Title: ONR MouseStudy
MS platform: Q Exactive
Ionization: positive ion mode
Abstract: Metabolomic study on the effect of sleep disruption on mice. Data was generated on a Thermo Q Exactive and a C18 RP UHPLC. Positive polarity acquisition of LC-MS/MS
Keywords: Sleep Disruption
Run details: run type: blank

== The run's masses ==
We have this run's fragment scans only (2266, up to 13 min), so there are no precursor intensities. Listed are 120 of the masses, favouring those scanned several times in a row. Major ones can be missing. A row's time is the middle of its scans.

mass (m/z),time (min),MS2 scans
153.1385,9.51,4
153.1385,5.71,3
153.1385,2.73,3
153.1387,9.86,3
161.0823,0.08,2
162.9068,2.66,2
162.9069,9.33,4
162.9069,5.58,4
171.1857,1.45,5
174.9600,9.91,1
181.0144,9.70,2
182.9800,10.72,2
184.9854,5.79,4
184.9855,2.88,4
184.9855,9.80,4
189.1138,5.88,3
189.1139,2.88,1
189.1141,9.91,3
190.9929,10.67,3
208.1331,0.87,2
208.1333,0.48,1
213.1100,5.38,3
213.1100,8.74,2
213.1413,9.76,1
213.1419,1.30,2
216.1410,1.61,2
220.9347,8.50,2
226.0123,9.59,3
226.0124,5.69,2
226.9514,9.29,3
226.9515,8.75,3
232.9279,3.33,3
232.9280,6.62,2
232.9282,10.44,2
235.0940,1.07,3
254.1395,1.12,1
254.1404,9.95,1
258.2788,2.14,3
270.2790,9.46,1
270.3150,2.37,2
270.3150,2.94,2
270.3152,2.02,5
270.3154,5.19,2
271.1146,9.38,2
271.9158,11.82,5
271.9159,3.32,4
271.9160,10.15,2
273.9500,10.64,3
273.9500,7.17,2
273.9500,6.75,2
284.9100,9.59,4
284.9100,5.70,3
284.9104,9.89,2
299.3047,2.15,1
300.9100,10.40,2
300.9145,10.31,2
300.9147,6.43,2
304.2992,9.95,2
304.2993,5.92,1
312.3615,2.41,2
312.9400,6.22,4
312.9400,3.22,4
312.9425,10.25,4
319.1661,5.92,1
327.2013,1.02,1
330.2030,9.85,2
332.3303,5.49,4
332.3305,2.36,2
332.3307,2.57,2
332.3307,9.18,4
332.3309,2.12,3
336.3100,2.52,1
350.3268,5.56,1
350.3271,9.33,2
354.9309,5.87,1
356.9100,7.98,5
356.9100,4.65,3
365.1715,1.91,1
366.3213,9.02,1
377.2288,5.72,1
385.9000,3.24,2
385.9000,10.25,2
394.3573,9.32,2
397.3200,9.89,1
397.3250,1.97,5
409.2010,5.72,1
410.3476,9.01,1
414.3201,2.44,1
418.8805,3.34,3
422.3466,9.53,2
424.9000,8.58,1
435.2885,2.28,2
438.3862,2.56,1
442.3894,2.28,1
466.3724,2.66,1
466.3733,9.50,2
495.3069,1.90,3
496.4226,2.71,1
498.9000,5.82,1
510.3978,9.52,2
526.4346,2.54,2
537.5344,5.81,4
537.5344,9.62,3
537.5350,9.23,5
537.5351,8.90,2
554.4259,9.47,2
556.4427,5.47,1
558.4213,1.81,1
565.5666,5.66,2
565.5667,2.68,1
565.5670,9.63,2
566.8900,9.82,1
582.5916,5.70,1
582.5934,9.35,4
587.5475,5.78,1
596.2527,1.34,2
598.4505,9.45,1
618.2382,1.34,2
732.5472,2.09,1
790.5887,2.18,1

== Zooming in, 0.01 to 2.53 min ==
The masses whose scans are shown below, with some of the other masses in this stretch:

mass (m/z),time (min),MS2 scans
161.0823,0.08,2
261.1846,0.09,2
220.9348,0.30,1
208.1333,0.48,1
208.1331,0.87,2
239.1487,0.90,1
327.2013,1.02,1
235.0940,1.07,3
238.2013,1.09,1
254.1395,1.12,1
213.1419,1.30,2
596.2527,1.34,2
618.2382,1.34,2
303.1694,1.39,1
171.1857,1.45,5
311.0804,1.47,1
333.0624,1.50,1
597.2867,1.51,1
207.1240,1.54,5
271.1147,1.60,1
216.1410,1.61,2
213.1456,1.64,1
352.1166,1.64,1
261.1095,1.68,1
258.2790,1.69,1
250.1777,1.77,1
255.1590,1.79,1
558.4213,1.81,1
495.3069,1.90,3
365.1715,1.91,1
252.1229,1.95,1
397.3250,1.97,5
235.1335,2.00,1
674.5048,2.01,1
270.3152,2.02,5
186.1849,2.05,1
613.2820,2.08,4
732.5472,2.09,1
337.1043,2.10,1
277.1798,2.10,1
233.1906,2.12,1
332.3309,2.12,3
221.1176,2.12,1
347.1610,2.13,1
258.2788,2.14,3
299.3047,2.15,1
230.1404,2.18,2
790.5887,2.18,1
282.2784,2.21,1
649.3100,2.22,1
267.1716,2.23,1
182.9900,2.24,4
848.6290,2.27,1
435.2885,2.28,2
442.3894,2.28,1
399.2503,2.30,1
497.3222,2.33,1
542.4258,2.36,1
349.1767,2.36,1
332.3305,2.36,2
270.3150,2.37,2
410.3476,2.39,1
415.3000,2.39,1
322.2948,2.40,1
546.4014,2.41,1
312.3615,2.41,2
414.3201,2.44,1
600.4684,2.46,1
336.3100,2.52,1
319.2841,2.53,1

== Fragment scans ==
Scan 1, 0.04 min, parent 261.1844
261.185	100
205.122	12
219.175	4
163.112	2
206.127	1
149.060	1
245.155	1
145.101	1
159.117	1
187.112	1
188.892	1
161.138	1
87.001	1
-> C17H25O2+; most likely C17H24O2 as [M+H]+. No structure assigned.
Ranked candidates for C17H24O2 [M+H]+:
  CC(=O)Oc1c2cc(C(C)(C)C)cc1CCCCC2, p=5%
  1-(7-butyl-4,4-dimethyl-2,3-dihydrochromen-6-yl)ethanone, CCCCc1cc2c(cc1C(C)=O)C(C)(C)CCO2, p=3%
  5-methyl-2,4-bis(3-methylbut-2-enyl)benzene-1,3-diol, CC(C)=CCc1c(C)cc(O)c(CC=C(C)C)c1O, p=3%
  other, p=89%
Fragment ions:
  m/z 145.101 C11H13+ loss of C6H12O2
  m/z 149.060 C9H9O2+ loss of C8H16
  m/z 159.117 C12H15+ loss of C5H10O2
  m/z 163.112 C11H15O+ loss of C6H10O
  m/z 187.112 C13H15O+ loss of C4H10O
  m/z 205.122 C13H17O2+ loss of C4H8
  m/z 219.175 C15H23O+ loss of C2H2O
  m/z 245.155 C16H21O2+ loss of CH4
  m/z 261.185 precursor

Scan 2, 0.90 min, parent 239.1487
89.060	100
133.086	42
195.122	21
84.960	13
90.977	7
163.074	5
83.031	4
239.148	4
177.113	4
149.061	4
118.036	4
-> Likely pentaethylene glycol, OCCOCCOCCOCCOCCO (C10H22O6, [M+H]+). Likely class: Organooxygen compounds.
Ranked candidates for C10H22O6 [M+H]+:
  pentaethylene glycol, OCCOCCOCCOCCOCCO, p=83%
  other, p=17%
Fragment ions:
  m/z 89.060 C4H9O2+ from *CCOCCO
  m/z 133.086 C6H13O3+ from *CCOCCOCCO
  m/z 177.113 C8H17O4+ from *CCOCCOCCOCCO
  m/z 195.122 C8H19O5+ loss of C2H4O
  m/z 239.148 precursor

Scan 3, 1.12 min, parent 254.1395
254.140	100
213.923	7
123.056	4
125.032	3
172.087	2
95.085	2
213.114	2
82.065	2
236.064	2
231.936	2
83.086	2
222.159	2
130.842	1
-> Unassigned.

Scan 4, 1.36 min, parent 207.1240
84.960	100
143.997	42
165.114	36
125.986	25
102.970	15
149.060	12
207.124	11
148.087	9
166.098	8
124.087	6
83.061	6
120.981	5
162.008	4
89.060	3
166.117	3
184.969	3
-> Tentative composition C10H15N4O+. This spectrum alone may not be enough to confirm it. Some main peaks are unassigned, so the spectrum may be mixed.

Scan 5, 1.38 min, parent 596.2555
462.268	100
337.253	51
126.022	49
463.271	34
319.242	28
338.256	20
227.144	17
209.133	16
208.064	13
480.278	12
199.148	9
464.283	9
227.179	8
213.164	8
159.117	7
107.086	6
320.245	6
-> Tentatively 3-Sulfocholyltaurine, CC(CCC(=O)NCCS(=O)(=O)O)C1CCC2C3C(O)CC4CC(OS(=O)(=O)O)CCC4(C)C3CC(O)C12C or a related isomer (C26H45NO10S2, [M+H]+). Likely class: Steroids and steroid derivatives.
Ranked candidates for C26H45NO10S2 [M+H]+:
  3-Sulfocholyltaurine, CC(CCC(=O)NCCS(=O)(=O)O)C1CCC2C3C(O)CC4CC(OS(=O)(=O)O)CCC4(C)C3CC(O)C12C, p=40%
  CC(CCC(=O)NCCS(=O)(=O)O)C1CCC2C3C(OS(=O)(=O)O)CC4CC(O)CCC4(C)C3CC(O)C12C, p=13%
  CC(CCC(=O)NCCS(=O)(=O)O)C1CCC2C3C(OS(=O)(=O)O)C(O)C4CC(O)CCC4(C)C3CCC12C, p=6%
  other, p=41%
Fragment ions:
  m/z 107.086 C8H11+
  m/z 126.022 C2H8NO3S+
  m/z 159.117 C12H15+
  m/z 199.148 C15H19+
  m/z 208.064 C7H14NO4S+
  m/z 209.133 C16H17+
  m/z 213.164 C16H21+
  m/z 227.144 C16H19O+
  m/z 227.179 C17H23+
  m/z 319.242 C24H31+
  m/z 337.253 C24H33O+
  m/z 462.268 C22H40NO9+ loss of C4H6OS2

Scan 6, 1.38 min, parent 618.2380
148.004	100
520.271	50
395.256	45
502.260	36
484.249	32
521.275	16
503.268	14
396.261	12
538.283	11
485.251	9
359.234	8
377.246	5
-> Elutes with scan 5, and the two masses fit one molecule, C26H45NO10S2, as [M+H]+ there and [M+Na]+ here. Tentatively 3-Sulfocholyltaurine, CC(CCC(=O)NCCS(=O)(=O)O)C1CCC2C3C(O)CC4CC(OS(=O)(=O)O)CCC4(C)C3CC(O)C12C or a related isomer (C26H45NO10S2, [M+Na]+). Likely class: Steroids and steroid derivatives.
Ranked candidates for C26H45NO10S2 [M+Na]+:
  3-Sulfocholyltaurine, CC(CCC(=O)NCCS(=O)(=O)O)C1CCC2C3C(O)CC4CC(OS(=O)(=O)O)CCC4(C)C3CC(O)C12C, p=14%
  CC(CCC(=O)NCCS(=O)(=O)O)C1CCC2C3C(OS(=O)(=O)O)CC4CC(O)CCC4(C)C3CC(O)C12C, p=9%
  CC(CCC(=O)NCCS(=O)(=O)O)C1CCC2C3C(OS(=O)(=O)O)C(O)C4CC(O)CCC4(C)C3CCC12C, p=7%
  other, p=70%
Fragment ions:
  m/z 520.271 C26H43NNaO6S+ loss of H2O4S
  m/z 538.283 C26H45NNaO7S+ loss of SO3

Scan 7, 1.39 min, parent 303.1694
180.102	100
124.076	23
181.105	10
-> Tentative composition C17H23N2O3+.
Fragment ions:
  m/z 124.076 C7H10NO+ loss of C10H13NO2
  m/z 180.102 C10H14NO2+ loss of C7H9NO

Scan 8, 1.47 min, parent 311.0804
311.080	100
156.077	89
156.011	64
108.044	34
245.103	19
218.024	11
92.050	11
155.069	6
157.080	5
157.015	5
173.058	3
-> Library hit: Sulfadimethoxine; C12H14N4O4S; [M+H]+; c1(S(=O)(=O)Nc2cc(OC)nc(OC)n2)ccc(N)cc1. (Benzenoids > Benzene and substituted derivatives).
Fragment ions:
  m/z 92.050 C6H6N+ from *c1ccc(N)cc1
  m/z 108.044 C6H6NO+
  m/z 156.011 C6H6NO2S+ from *S(=O)(=O)c1ccc(N)cc1
  m/z 156.077 C6H10N3O2+ from *Nc1cc(OC)nc(OC)n1
  m/z 218.024 C6H8N3O4S+ from *S(=O)(=O)Nc1cc(OC)nc(OC)n1
  m/z 245.103 C12H13N4O2+ loss of H2O2S
  m/z 311.080 precursor

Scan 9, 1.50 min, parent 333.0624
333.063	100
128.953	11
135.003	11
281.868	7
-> Appears at about the same time as scan 8, and together they fit one molecule, C12H14N4O4S, as [M+H]+ there and [M+Na]+ here. So this ion is probably C12H14N4NaO4S+.

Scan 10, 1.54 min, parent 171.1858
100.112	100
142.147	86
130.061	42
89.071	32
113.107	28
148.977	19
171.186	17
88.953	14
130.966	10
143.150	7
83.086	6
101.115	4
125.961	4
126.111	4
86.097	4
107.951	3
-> C10H23N2+; most likely C10H22N2 as [M+H]+. No structure assigned.
Ranked candidates for C10H22N2 [M+H]+:
  N,N,N',N'-tetraethylethene-1,2-diamine, CCN(C=CN(CC)CC)CC, p=17%
  other, p=83%
Fragment ions:
  m/z 83.086 C6H11+ loss of C4H12N2
  m/z 100.112 C6H14N+ loss of C4H9N
  m/z 113.107 C6H13N2+ loss of C4H10
  m/z 171.186 precursor

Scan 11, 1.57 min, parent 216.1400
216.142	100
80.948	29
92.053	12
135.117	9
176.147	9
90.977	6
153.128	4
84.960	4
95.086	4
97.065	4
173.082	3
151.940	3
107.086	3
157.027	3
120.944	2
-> Unknown.

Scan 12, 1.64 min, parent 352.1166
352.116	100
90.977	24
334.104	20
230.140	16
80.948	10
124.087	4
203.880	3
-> Tentative composition C18H19NNaO5+. A better scan would help confirm this.

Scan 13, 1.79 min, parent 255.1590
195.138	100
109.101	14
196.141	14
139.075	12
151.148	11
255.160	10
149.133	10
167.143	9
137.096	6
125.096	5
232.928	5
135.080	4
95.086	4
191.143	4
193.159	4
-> C14H23O4+; most likely C14H22O4 as [M+H]+. No structure assigned.
Fragment ions:
  m/z 95.086 C7H11+ loss of C7H12O4
  m/z 109.101 C8H13+ loss of C6H10O4
  m/z 125.096 C8H13O+ loss of C6H10O3
  m/z 135.080 C9H11O+ loss of C5H12O3
  m/z 137.096 C9H13O+ loss of C5H10O3
  m/z 139.075 C8H11O2+ loss of C6H12O2
  m/z 149.133 C11H17+ loss of C3H6O4
  m/z 151.148 C11H19+ loss of C3H4O4
  m/z 167.143 C11H19O+ loss of C3H4O3
  m/z 195.138 C12H19O2+ loss of C2H4O2
  m/z 255.160 precursor

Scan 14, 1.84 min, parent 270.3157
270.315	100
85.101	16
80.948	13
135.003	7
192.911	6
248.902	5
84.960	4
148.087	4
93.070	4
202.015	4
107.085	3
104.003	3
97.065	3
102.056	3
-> Composition C18H40N+; not identified further.

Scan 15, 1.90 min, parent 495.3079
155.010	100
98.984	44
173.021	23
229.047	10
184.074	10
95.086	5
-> C24H48O8P+; most likely C24H47O8P as [M+H]+. No structure assigned. Likely class: Glycerophospholipids.
Fragment ions:
  m/z 95.086 C7H11+
  m/z 98.984 H4O4P+
  m/z 155.010 C3H8O5P+
  m/z 173.021 C3H10O6P+
  m/z 229.047 C6H14O7P+

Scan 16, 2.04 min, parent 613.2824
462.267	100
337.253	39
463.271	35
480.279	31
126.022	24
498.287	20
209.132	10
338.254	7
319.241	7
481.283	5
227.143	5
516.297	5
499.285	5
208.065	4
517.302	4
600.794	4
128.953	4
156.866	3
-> Tentatively 3-Sulfocholyltaurine, CC(CCC(=O)NCCS(=O)(=O)O)C1CCC2C3C(O)CC4CC(OS(=O)(=O)O)CCC4(C)C3CC(O)C12C or a related isomer (C26H45NO10S2, [M+NH4]+). Likely class: Steroids and steroid derivatives.
Ranked candidates for C26H45NO10S2 [M+NH4]+:
  3-Sulfocholyltaurine, CC(CCC(=O)NCCS(=O)(=O)O)C1CCC2C3C(O)CC4CC(OS(=O)(=O)O)CCC4(C)C3CC(O)C12C, p=14%
  CC(CCC(=O)NCCS(=O)(=O)O)C1CCC2C3C(OS(=O)(=O)O)CC4CC(O)CCC4(C)C3CC(O)C12C, p=14%
  CC(CCC(=O)NCCS(=O)(=O)O)C1CCC2C3C(O)CC4CC(O)CCC4(C)C3CC(OS(=O)(=O)O)C12C (in silico), p=3%
  other, p=69%
Fragment ions:
  m/z 126.022 C2H8NO3S+
  m/z 227.143 C16H19O+
  m/z 462.267 C22H40NO9+ loss of C4H9NOS2

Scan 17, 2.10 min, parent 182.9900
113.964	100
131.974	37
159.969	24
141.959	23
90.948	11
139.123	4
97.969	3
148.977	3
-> Reads as inorganic or metal-containing ion.

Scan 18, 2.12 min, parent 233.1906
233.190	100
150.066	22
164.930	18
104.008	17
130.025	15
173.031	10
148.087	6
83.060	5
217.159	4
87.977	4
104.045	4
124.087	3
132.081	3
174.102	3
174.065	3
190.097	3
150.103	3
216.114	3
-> Unassigned.

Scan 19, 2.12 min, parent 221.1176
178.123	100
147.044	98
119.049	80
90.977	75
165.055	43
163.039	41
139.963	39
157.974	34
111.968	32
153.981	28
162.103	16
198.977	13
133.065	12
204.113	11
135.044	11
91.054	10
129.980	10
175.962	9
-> C13H17O3+; most likely C13H16O3 as [M+H]+. No structure assigned. Some main peaks are unassigned, so the spectrum may be mixed.

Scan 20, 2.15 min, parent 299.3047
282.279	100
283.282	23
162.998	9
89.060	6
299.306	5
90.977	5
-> C18H39N2O+; most likely C18H38N2O as [M+H]+. No structure assigned.
Ranked candidates for C18H38N2O [M+H]+:
  N-(2-aminoethyl)hexadecanamide, CCCCCCCCCCCCCCCC(=O)NCCN, p=27%
  CCCCCCCCCCCCCCC(=O)NCCCN (in silico), p=8%
  other, p=65%
Fragment ions:
  m/z 282.279 C18H36NO+ loss of NH3
  m/z 299.306 precursor

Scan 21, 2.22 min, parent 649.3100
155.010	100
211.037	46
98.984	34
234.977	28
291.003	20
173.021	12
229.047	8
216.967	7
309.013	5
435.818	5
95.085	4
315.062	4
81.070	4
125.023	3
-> Tentative composition C27H55O13P2+. Likely class: Glycerophospholipids.
Fragment ions:
  m/z 98.984 H4O4P+
  m/z 155.010 C3H8O5P+
  m/z 173.021 C3H10O6P+
  m/z 211.037 C6H12O6P+
  m/z 216.967 C3H7O7P2+
  m/z 229.047 C6H14O7P+
  m/z 234.977 C3H9O8P2+
  m/z 291.003 C6H13O9P2+
  m/z 309.013 C6H15O10P2+

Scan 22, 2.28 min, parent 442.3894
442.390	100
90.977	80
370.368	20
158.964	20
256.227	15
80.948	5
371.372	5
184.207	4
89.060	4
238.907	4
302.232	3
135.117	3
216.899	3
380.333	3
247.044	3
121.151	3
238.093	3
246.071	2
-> Tentative composition C26H52NO4+.

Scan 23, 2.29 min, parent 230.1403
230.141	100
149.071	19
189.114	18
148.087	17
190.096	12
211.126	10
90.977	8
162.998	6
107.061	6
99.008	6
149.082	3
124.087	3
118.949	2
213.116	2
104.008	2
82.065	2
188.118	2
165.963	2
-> Tentative composition C12H16N5+.

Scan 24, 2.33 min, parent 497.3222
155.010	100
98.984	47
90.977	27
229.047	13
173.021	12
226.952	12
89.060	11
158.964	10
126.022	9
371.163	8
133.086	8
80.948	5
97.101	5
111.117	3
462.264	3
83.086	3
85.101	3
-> Likely the lipid LPG O-18:1 (C24H49O8P, [M+H]+).
Fragment ions:
  m/z 89.060 C4H9O2+
  m/z 97.101 C7H13+
  m/z 98.984 H4O4P+
  m/z 133.086 C6H13O3+
  m/z 155.010 C3H8O5P+
  m/z 173.021 C3H10O6P+
  m/z 229.047 C6H14O7P+

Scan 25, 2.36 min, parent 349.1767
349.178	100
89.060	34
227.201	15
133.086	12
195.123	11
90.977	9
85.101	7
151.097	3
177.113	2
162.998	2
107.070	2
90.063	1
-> Ranked ion formulas (unconfirmed): C16H30O6P+, score 0.39.

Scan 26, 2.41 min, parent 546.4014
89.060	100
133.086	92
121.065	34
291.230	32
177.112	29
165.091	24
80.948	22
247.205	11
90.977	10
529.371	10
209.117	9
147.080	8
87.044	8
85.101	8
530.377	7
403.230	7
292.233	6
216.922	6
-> Tentatively CCCCCCCCCc1ccc(OCCOCCOCCOCCOCCOCCOCCO)cc1 or a related isomer (C29H52O8, [M+NH4]+). Likely class: Benzene and substituted derivatives.
Ranked candidates for C29H52O8 [M+NH4]+:
  CCCCCCCCCc1ccc(OCCOCCOCCOCCOCCOCCOCCO)cc1, p=21%
  CCCCCCC(C)(C)c1ccc(OCCOCCOCCOCCOCCOCCOCCO)cc1, p=18%
  other, p=61%
Fragment ions:
  m/z 85.101 C6H13+
  m/z 87.044 C4H7O2+
  m/z 121.065 C8H9O+
  m/z 147.080 C10H11O+
  m/z 165.091 C10H13O2+
  m/z 209.117 C12H17O3+
  m/z 247.205 C17H27O+
  m/z 529.371 C29H53O8+ loss of NH3

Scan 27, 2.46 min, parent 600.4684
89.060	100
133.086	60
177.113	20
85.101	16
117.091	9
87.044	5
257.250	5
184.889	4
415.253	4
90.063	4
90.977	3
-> [M+NH4]+ of C30H62O10; probably Polidocanol, CCCCCCCCCCCCOCCOCCOCCOCCOCCOCCOCCOCCOCCO or a near isomer. Likely class: Organooxygen compounds.
Fragment ions:
  m/z 85.101 C6H13+
  m/z 87.044 C4H7O2+
  m/z 89.060 C4H9O2+
  m/z 117.091 C6H13O2+
  m/z 133.086 C6H13O3+
  m/z 177.113 C8H17O4+

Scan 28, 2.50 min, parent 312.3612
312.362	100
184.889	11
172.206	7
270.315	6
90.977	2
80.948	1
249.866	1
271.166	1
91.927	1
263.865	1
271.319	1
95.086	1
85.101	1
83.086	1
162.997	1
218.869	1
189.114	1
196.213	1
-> Tentative composition C21H46N+.

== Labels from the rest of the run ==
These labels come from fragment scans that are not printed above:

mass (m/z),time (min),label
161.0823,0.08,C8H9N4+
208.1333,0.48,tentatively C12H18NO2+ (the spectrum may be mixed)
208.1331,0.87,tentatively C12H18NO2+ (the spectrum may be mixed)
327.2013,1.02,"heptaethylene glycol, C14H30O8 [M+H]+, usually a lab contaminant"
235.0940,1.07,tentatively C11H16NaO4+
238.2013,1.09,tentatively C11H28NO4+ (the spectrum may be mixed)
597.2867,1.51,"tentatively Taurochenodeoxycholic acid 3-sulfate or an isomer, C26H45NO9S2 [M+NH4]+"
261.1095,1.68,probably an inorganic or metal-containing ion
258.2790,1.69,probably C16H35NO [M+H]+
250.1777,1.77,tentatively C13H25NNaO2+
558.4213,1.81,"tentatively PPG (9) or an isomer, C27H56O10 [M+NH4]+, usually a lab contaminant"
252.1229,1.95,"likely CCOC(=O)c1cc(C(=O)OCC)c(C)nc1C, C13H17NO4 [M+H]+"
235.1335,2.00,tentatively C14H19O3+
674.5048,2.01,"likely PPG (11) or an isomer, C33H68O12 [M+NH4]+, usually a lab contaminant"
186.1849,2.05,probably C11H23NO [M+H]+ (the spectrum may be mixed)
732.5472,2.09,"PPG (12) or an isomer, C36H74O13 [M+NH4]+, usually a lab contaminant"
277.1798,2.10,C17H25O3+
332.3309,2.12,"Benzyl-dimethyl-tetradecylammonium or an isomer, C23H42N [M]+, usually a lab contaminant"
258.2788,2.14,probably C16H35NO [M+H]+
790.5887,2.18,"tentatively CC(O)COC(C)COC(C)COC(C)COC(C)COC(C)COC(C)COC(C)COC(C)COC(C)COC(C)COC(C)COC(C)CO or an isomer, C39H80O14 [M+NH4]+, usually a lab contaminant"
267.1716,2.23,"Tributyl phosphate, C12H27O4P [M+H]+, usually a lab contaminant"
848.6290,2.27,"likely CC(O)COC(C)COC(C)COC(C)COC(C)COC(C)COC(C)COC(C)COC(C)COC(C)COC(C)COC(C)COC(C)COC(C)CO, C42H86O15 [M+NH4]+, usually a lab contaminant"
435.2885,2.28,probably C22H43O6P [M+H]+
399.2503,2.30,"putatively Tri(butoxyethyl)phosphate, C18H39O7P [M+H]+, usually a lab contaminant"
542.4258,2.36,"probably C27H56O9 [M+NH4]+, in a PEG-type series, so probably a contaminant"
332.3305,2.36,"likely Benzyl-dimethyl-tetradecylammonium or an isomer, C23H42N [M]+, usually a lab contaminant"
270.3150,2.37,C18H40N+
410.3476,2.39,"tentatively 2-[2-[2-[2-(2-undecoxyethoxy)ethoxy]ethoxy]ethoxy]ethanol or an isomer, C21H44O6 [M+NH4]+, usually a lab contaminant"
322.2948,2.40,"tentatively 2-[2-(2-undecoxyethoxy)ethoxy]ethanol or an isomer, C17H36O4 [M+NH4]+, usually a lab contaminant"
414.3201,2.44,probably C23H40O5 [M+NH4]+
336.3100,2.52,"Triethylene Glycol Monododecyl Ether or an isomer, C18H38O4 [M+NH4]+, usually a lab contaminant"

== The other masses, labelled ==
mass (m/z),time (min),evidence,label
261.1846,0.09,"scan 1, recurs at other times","probably C17H24O2 [M+H]+ (perhaps background, or a peak's tail)"
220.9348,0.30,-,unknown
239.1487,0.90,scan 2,"likely pentaethylene glycol, C10H22O6 [M+H]+, usually a lab contaminant"
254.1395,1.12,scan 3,unknown
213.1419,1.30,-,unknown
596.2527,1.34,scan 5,"tentatively 3-Sulfocholyltaurine or an isomer, C26H45NO10S2 [M+H]+"
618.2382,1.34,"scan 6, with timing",probably [M+Na]+ of the molecule that gives 596.2527 (tentatively 3-Sulfocholyltaurine or an isomer)
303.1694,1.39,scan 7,tentatively C17H23N2O3+
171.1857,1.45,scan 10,probably C10H22N2 [M+H]+
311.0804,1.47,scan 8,"putatively Sulfadimethoxine, C12H14N4O4S [M+H]+, often an added standard"
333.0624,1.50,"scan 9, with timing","probably [M+Na]+ of the molecule that gives 311.0804 (putatively Sulfadimethoxine), often an added standard"
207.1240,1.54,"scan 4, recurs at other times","tentatively C10H15N4O+ (the spectrum may be mixed) (perhaps background, or a peak's tail)"
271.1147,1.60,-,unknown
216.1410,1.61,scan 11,unknown
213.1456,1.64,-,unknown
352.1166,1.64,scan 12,tentatively C18H19NNaO5+
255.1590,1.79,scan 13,probably C14H22O4 [M+H]+
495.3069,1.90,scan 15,probably C24H47O8P [M+H]+
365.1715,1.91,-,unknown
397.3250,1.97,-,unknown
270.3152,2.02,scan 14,probably C18H40N+
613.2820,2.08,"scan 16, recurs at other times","tentatively 3-Sulfocholyltaurine or an isomer, C26H45NO10S2 [M+NH4]+ (perhaps background, or a peak's tail)"
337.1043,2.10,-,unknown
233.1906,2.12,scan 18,unknown
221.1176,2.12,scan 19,probably C13H16O3 [M+H]+ (the spectrum may be mixed)
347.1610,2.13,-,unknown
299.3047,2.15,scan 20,probably C18H38N2O [M+H]+
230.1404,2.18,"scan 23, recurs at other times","tentatively C12H16N5+ (perhaps background, or a peak's tail)"
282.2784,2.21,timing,probably [M+H-NH3]+ of the molecule that gives 299.3047 (C18H38N2O)
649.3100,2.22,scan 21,tentatively C27H55O13P2+
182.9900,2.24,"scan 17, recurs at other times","probably an inorganic or metal-containing ion (perhaps background, or a peak's tail)"
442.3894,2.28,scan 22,tentatively C26H52NO4+
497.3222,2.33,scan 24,"likely LPG O-18:1, C24H49O8P [M+H]+"
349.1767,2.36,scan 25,unknown
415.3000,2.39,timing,"probably [M+Na]+ of the molecule that gives 410.3476 (C21H44O6), usually a lab contaminant"
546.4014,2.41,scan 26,"tentatively CCCCCCCCCc1ccc(OCCOCCOCCOCCOCCOCCOCCO)cc1 or an isomer, C29H52O8 [M+NH4]+, usually a lab contaminant"
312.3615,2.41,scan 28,tentatively C21H46N+
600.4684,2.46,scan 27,"likely Polidocanol or an isomer, C30H62O10 [M+NH4]+, usually a lab contaminant"
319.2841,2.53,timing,"probably [M+H]+ of the molecule that gives 336.3100 (Triethylene Glycol Monododecyl Ether or an isomer), usually a lab contaminant"

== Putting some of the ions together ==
- At 1.34 min, 2 masses probably come from one molecule, tentatively 3-Sulfocholyltaurine or an isomer (C26H45NO10S2): 596.2527 [M+H]+ and 618.2382 [M+Na]+.
- At 1.47 min, 2 masses probably come from one molecule, putatively Sulfadimethoxine (C12H14N4O4S), often an added standard: 311.0804 [M+H]+ and 333.0624 [M+Na]+.
- At 2.15 min, 2 masses probably come from one molecule, C18H38N2O: 299.3047 [M+H]+ and 282.2784 [M+H-NH3]+.
- At 2.39 min, 2 masses probably come from one molecule, tentatively 2-[2-[2-[2-(2-undecoxyethoxy)ethoxy]ethoxy]ethoxy]ethanol or an isomer (C21H44O6), usually a lab contaminant: 410.3476 [M+NH4]+ and 415.3000 [M+Na]+.
- At 2.52 min, 2 masses probably come from one molecule, Triethylene Glycol Monododecyl Ether or an isomer (C18H38O4), usually a lab contaminant: 336.3100 [M+NH4]+ and 319.2841 [M+H]+.